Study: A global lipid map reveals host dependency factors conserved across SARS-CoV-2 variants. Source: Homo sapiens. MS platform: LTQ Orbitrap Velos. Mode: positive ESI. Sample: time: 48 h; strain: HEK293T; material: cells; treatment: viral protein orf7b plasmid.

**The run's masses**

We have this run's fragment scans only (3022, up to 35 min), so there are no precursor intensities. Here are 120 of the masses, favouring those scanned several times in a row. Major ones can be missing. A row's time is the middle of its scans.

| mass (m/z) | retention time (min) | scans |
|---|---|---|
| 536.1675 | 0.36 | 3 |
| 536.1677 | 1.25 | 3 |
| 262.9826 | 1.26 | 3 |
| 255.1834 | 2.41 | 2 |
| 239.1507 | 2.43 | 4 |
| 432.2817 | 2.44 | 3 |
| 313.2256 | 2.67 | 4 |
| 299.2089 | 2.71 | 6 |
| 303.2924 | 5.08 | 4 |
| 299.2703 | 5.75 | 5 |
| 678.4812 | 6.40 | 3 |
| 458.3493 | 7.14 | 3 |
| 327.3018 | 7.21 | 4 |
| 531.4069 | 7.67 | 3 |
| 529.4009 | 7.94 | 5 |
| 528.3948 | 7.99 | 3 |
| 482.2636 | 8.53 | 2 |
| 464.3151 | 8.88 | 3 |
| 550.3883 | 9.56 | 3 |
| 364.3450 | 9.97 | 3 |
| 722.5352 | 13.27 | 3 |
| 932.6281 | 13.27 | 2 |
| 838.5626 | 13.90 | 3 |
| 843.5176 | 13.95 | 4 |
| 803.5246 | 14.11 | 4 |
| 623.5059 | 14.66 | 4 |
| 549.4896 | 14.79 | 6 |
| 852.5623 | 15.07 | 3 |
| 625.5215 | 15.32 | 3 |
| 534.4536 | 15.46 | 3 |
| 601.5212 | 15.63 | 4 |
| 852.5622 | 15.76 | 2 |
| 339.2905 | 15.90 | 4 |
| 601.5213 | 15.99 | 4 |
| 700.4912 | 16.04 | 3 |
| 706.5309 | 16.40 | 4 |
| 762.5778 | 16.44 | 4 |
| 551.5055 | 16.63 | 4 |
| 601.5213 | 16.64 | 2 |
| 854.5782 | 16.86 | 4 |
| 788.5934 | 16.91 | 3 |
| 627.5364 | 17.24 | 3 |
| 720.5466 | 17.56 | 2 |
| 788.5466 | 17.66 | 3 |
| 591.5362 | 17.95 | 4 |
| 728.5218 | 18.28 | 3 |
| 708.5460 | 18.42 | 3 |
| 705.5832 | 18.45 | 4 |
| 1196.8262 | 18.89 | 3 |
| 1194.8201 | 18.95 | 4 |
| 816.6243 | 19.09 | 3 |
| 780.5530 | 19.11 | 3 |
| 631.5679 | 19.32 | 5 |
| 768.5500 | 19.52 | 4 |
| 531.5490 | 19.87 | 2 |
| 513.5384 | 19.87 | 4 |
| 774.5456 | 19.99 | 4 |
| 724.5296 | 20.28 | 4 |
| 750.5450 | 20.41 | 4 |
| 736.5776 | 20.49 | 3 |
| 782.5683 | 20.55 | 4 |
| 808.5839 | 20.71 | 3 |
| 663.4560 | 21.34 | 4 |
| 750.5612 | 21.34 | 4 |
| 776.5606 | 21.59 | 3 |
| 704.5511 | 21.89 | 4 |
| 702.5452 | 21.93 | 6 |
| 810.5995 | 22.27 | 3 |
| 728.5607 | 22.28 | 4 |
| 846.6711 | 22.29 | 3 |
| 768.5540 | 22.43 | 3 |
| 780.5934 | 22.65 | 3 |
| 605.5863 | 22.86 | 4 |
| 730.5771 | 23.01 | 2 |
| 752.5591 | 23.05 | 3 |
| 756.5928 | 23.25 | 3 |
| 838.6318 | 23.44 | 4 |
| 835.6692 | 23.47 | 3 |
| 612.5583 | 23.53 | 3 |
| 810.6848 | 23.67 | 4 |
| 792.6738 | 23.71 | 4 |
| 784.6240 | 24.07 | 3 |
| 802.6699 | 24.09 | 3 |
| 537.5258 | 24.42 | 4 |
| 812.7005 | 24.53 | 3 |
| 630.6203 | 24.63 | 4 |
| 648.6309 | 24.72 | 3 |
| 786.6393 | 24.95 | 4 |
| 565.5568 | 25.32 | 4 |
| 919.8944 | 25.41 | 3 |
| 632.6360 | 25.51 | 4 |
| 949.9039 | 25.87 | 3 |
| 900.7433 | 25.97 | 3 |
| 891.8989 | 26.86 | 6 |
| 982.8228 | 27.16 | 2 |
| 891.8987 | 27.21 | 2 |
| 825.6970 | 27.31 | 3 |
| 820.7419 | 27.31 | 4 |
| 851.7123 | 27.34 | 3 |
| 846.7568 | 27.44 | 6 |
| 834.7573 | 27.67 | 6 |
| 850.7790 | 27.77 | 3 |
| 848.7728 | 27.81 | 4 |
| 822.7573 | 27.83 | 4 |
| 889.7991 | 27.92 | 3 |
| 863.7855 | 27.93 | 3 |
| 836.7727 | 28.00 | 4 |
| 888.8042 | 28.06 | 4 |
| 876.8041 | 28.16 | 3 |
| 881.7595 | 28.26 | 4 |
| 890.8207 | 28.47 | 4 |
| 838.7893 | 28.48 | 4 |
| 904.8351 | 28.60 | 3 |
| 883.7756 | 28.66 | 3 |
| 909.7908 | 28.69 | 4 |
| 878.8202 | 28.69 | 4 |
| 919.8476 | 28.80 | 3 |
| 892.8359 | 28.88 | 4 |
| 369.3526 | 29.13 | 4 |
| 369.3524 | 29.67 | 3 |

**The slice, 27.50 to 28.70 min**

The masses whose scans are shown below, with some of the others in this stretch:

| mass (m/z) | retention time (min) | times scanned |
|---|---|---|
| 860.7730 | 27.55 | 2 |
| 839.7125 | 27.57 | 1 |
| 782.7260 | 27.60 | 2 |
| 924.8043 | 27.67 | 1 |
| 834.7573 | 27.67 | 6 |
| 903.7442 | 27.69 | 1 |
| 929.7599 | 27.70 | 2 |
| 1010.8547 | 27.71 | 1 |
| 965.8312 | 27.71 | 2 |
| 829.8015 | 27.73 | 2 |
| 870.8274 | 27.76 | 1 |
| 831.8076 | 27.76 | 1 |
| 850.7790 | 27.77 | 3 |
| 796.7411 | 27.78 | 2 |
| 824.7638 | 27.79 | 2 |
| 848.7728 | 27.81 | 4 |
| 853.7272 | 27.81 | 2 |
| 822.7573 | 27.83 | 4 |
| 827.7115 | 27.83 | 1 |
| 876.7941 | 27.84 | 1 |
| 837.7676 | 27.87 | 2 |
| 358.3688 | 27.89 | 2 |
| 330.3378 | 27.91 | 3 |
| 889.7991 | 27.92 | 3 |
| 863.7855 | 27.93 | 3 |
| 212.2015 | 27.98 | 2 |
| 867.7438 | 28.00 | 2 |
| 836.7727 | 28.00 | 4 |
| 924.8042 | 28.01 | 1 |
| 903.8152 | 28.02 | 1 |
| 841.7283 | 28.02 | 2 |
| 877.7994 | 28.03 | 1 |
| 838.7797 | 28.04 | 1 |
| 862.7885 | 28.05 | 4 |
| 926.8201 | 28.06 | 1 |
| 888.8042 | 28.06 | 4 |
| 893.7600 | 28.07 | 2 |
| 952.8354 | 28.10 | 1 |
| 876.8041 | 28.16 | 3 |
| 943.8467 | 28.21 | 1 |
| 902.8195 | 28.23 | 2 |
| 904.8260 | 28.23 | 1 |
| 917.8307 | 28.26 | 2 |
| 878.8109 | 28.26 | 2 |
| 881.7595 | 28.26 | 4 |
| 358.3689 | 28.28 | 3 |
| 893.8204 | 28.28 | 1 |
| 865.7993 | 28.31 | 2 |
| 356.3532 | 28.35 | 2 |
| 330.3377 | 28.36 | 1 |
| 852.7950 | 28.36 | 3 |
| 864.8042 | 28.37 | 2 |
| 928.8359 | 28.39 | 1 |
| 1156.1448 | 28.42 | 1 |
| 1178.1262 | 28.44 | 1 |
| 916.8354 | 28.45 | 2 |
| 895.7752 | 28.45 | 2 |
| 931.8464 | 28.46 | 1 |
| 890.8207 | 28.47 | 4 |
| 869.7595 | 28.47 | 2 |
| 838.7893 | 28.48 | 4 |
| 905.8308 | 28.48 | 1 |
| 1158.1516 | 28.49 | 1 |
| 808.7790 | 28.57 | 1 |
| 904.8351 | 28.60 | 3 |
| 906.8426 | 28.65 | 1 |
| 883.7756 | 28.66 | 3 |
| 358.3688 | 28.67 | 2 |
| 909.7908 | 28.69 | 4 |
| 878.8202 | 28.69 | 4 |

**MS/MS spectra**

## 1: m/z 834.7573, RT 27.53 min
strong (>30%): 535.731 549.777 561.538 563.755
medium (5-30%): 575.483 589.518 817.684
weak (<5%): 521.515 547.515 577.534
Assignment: Best ion formula, uncertain: C52H100NO6+.

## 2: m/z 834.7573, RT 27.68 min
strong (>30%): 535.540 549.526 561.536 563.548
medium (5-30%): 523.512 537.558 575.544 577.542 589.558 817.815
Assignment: Composition C52H100NO6+; not identified further. This scan alone may not settle the call.

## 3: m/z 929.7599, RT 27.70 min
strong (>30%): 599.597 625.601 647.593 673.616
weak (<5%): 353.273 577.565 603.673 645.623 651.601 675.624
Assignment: Composition C59H102NaO6+; not identified further. This scan alone may not settle the call.

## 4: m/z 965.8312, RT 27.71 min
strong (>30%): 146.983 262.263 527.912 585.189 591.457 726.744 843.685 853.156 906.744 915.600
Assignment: Best ion formula, uncertain: C61H109N2O6+. Another ion of the same compound would help confirm this.

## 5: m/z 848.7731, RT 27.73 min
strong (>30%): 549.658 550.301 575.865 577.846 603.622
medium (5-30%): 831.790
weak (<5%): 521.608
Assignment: Best ion formula, uncertain: C53H102NO6+. This scan alone may not settle the call. Some main peaks are unassigned, so the spectrum may be mixed.

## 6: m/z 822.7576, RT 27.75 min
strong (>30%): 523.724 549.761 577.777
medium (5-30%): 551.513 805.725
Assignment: Best ion formula, uncertain: C51H100NO6+. Some main peaks are unassigned, so the spectrum may be mixed.

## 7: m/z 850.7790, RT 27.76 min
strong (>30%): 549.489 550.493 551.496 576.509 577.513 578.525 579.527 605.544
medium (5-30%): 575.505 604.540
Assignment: Composition C53H102NO6+; not identified further. What was isolated is the M+2 isotope of that ion.

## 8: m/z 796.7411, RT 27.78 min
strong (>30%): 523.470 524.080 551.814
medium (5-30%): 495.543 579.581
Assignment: Composition C49H98NO6+; not identified further. Some main peaks are unassigned, so the spectrum may be mixed.

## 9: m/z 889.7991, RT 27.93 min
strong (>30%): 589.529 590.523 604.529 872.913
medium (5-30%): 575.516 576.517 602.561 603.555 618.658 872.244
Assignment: Best ion formula, uncertain: C55H105N2O6+. Another ion of the same compound would help confirm this.

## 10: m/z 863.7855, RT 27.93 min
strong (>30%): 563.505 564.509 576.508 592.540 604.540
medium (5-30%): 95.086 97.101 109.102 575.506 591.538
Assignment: Fragments with one fitting formula: 109.102 C8H13+, 97.101 C7H13+, 95.086 C7H11+. Formula: undetermined. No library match.

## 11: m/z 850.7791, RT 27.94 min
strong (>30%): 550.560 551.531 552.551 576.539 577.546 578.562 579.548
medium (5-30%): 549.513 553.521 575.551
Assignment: Composition C53H102NO6+; not identified further. What was isolated is the M+2 isotope of that ion.

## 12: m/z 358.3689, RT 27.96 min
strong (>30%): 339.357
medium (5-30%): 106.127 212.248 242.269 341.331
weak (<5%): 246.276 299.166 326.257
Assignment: Best ion formula, uncertain: C22H48NO2+. Some main peaks are unassigned, so the spectrum may be mixed.

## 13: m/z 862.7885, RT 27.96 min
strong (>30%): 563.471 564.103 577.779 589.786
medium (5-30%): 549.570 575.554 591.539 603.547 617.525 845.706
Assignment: Best ion formula, uncertain: C54H104NO6+.

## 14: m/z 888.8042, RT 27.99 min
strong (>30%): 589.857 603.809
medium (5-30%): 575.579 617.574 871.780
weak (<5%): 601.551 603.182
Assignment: Best ion formula, uncertain: C56H106NO6+. Some main peaks are unassigned, so the spectrum may be mixed.

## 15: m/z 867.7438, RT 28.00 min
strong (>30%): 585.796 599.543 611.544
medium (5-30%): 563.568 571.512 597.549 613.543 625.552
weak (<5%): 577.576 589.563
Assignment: Composition C54H100NaO6+; not identified further. This scan alone may not settle the call.

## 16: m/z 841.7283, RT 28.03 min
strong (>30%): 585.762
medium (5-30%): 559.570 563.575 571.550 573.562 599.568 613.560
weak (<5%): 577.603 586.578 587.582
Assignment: Composition C52H98NaO6+; not identified further. This scan alone may not settle the call. Some main peaks are unassigned, so the spectrum may be mixed.

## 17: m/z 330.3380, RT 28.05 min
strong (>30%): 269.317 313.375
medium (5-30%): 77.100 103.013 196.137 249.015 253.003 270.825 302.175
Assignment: Best ion formula, uncertain: C20H44NO2+. Some main peaks are unassigned, so the spectrum may be mixed.

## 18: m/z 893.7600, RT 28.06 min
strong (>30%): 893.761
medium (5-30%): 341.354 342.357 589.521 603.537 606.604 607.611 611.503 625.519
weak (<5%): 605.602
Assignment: Best ion formula, uncertain: C56H102NaO6+. Estimated probability 0.81. Class: Glycerolipids.
Fragment ions: 893.761: C56H102NaO6+ (precursor) | 625.519: C39H70NaO4+ | 611.503: C38H68NaO4+ | 603.537: C39H71O4+ | 589.521: C38H69O4+

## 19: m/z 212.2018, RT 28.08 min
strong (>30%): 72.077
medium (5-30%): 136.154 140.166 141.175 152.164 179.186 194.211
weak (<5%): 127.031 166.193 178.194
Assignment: Best ion formula, uncertain: C13H26NO+. This scan alone may not settle the call. Some main peaks are unassigned, so the spectrum may be mixed.

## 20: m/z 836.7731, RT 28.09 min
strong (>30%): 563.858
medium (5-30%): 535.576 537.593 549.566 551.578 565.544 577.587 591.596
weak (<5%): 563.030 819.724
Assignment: Best ion formula, uncertain: C52H102NO6+. Some main peaks are unassigned, so the spectrum may be mixed.

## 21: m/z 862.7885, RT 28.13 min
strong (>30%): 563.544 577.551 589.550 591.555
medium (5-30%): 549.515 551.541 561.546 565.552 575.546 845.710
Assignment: Best ion formula, uncertain: C54H104NO6+. This scan alone may not settle the call.

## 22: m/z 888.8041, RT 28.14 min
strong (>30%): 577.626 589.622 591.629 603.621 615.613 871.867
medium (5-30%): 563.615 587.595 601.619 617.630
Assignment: Best ion formula, uncertain: C56H106NO6+.

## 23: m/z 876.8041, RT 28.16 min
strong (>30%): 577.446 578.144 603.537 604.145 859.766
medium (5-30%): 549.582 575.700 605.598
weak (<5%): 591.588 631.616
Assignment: Composition C55H106NO6+; not identified further. Some main peaks are unassigned, so the spectrum may be mixed.

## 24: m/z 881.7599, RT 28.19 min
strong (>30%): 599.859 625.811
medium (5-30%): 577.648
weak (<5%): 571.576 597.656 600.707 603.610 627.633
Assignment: Composition C55H102NaO6+; not identified further. This scan alone may not settle the call. Some main peaks are unassigned, so the spectrum may be mixed.

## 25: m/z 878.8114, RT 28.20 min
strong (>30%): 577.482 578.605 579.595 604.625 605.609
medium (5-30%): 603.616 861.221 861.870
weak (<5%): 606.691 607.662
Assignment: Best ion formula, uncertain: C55H106NO6+. What was isolated is the M+2 isotope of that ion.

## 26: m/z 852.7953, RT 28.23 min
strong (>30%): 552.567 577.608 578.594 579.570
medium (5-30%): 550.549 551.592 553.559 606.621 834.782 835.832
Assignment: Best ion formula, uncertain: C53H104NO6+. What was isolated is the M+2 isotope of that ion.

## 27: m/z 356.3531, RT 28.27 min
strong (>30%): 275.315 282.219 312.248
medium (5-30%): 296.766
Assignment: Composition C22H46NO2+; not identified further. Some main peaks are unassigned, so the spectrum may be mixed.

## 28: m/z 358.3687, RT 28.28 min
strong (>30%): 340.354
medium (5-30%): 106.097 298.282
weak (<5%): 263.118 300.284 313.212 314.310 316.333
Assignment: Best ion formula, uncertain: C22H48NO2+.

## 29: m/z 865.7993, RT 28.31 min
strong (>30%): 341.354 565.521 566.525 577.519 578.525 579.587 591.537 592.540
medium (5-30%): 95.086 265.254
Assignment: Best ion formula, uncertain: C53H105N2O6+. This scan alone may not settle the call.

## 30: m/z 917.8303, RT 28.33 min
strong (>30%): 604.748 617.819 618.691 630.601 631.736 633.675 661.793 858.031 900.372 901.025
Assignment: Best ion formula, uncertain: C57H109N2O6+. Another ion of the same compound would help confirm this.

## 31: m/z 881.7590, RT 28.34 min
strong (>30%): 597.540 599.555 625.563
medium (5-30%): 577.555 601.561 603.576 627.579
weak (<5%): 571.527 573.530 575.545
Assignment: Composition C55H102NaO6+; not identified further. This scan alone may not settle the call.

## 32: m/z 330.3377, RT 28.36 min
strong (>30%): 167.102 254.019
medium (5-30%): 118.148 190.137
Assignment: Composition C20H44NO2+; not identified further.

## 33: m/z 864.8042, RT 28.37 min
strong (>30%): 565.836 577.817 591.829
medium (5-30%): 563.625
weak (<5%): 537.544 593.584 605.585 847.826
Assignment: Composition C54H106NO6+; not identified further. This scan alone may not settle the call. Some main peaks are unassigned, so the spectrum may be mixed.

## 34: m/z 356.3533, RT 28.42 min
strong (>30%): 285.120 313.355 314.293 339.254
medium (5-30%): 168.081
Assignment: Composition C22H46NO2+; not identified further. Some main peaks are unassigned, so the spectrum may be mixed.

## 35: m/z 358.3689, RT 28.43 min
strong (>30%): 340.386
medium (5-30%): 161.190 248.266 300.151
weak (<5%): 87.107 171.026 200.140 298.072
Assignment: Best ion formula, uncertain: C22H48NO2+.

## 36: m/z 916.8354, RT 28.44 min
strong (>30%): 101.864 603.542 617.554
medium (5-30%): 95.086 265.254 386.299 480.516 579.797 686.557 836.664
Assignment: Composition C58H110NO6+; not identified further.

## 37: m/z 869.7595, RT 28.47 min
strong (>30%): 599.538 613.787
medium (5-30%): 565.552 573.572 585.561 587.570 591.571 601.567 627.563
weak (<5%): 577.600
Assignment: Composition C54H102NaO6+; not identified further. This scan alone may not settle the call.

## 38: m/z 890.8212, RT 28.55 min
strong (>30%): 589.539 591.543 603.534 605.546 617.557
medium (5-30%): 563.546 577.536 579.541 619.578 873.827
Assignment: Composition C56H108NO6+; not identified further.

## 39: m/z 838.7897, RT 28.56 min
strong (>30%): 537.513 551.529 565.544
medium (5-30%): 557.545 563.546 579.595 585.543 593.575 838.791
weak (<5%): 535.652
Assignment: Best ion formula, uncertain: C52H104NO6+. This scan alone may not settle the call. Estimated probability 0.80.

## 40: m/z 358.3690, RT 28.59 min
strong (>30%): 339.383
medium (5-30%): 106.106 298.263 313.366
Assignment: Composition C22H48NO2+; not identified further.

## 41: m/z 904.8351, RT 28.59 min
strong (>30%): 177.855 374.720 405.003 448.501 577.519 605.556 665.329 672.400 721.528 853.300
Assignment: Best ion formula, uncertain: C57H110NO6+.

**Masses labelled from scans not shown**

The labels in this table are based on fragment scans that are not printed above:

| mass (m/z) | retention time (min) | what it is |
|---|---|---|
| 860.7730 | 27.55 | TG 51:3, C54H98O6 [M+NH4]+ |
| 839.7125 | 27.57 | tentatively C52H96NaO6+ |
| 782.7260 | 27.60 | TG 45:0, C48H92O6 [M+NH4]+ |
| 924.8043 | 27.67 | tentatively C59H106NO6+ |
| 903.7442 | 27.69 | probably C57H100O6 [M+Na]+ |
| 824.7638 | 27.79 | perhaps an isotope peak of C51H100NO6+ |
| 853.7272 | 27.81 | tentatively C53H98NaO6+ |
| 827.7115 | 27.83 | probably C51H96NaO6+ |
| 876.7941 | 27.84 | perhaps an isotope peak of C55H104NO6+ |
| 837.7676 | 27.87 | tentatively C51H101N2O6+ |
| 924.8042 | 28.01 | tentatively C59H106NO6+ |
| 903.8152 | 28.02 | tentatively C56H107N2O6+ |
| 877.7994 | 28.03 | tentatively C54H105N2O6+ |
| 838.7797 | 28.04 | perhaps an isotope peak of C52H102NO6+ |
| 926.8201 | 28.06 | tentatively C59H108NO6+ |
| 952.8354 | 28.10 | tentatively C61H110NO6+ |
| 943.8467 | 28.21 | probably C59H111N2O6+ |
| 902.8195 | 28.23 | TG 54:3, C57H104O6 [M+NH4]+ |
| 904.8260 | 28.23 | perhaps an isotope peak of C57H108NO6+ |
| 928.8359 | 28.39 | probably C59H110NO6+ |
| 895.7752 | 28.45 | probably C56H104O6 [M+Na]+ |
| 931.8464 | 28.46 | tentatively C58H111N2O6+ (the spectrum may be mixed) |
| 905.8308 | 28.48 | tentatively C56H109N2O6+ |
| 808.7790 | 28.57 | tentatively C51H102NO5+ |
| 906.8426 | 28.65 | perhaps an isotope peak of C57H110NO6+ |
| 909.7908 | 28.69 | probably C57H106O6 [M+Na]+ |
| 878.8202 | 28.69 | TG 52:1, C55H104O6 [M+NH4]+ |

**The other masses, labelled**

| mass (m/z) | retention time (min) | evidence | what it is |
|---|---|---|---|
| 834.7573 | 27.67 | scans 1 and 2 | tentatively C52H100NO6+ |
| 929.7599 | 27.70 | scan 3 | probably C59H102NaO6+ |
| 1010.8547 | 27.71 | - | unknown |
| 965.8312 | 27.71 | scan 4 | tentatively C61H109N2O6+ |
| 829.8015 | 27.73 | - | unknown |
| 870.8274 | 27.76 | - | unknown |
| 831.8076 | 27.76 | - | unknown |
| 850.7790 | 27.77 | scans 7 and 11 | perhaps an isotope peak of C53H102NO6+ |
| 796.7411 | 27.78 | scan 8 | probably C49H98NO6+ (the spectrum may be mixed) |
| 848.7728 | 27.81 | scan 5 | tentatively C53H102NO6+ (the spectrum may be mixed) |
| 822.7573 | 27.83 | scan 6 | tentatively C51H100NO6+ (the spectrum may be mixed) |
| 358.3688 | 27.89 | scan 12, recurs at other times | tentatively C22H48NO2+ (the spectrum may be mixed) (perhaps background, or a peak's tail) |
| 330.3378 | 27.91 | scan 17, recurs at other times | tentatively C20H44NO2+ (the spectrum may be mixed) (perhaps background, or a peak's tail) |
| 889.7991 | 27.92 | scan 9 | tentatively C55H105N2O6+ |
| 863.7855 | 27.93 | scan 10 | unknown |
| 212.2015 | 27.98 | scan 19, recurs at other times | tentatively C13H26NO+ (the spectrum may be mixed) (perhaps background, or a peak's tail) |
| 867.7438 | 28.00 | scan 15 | probably C54H100NaO6+ |
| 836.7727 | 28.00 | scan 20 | tentatively C52H102NO6+ (the spectrum may be mixed) |
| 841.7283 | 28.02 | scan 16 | probably C52H98NaO6+ (the spectrum may be mixed) |
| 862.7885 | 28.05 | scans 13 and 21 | tentatively C54H104NO6+ |
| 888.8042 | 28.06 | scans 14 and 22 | tentatively C56H106NO6+ (the spectrum may be mixed) |
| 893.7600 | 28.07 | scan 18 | tentatively C56H102NaO6+ |
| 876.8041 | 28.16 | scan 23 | probably C55H106NO6+ (the spectrum may be mixed) |
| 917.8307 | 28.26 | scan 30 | tentatively C57H109N2O6+ |
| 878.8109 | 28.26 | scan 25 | perhaps an isotope peak of C55H106NO6+ |
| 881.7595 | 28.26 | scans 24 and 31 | probably C55H102NaO6+ (the spectrum may be mixed) |
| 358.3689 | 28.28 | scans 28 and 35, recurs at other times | tentatively C22H48NO2+ (perhaps background, or a peak's tail) |
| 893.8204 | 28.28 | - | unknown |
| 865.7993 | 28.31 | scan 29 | tentatively C53H105N2O6+ |
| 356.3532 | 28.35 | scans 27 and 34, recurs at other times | probably C22H46NO2+ (the spectrum may be mixed) (perhaps background, or a peak's tail) |
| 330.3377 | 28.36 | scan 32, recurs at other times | probably C20H44NO2+ (perhaps background, or a peak's tail) |
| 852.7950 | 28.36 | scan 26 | perhaps an isotope peak of C53H104NO6+ |
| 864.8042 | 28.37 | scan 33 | probably C54H106NO6+ (the spectrum may be mixed) |
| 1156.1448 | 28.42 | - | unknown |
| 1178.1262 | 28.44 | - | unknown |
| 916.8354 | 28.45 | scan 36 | probably C58H110NO6+ |
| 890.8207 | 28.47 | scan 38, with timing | probably [M+NH4]+ of the molecule that gives 895.7752 (C56H104O6) |
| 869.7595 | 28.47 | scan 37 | probably C54H102NaO6+ |
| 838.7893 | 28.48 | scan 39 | tentatively C52H104NO6+ |
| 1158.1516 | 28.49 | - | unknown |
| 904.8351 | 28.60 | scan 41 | tentatively C57H110NO6+ |
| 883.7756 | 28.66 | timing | probably [M+Na]+ of the molecule that gives 878.8202 (TG 52:1) |
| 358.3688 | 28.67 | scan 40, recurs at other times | probably C22H48NO2+ (perhaps background, or a peak's tail) |

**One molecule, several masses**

- At 28.45 min, 2 masses probably come from one molecule, C56H104O6: 895.7752 [M+Na]+ and 890.8207 [M+NH4]+.
- At 28.69 min, 2 masses probably come from one molecule, TG 52:1 (C55H104O6): 878.8202 [M+NH4]+ and 883.7756 [M+Na]+.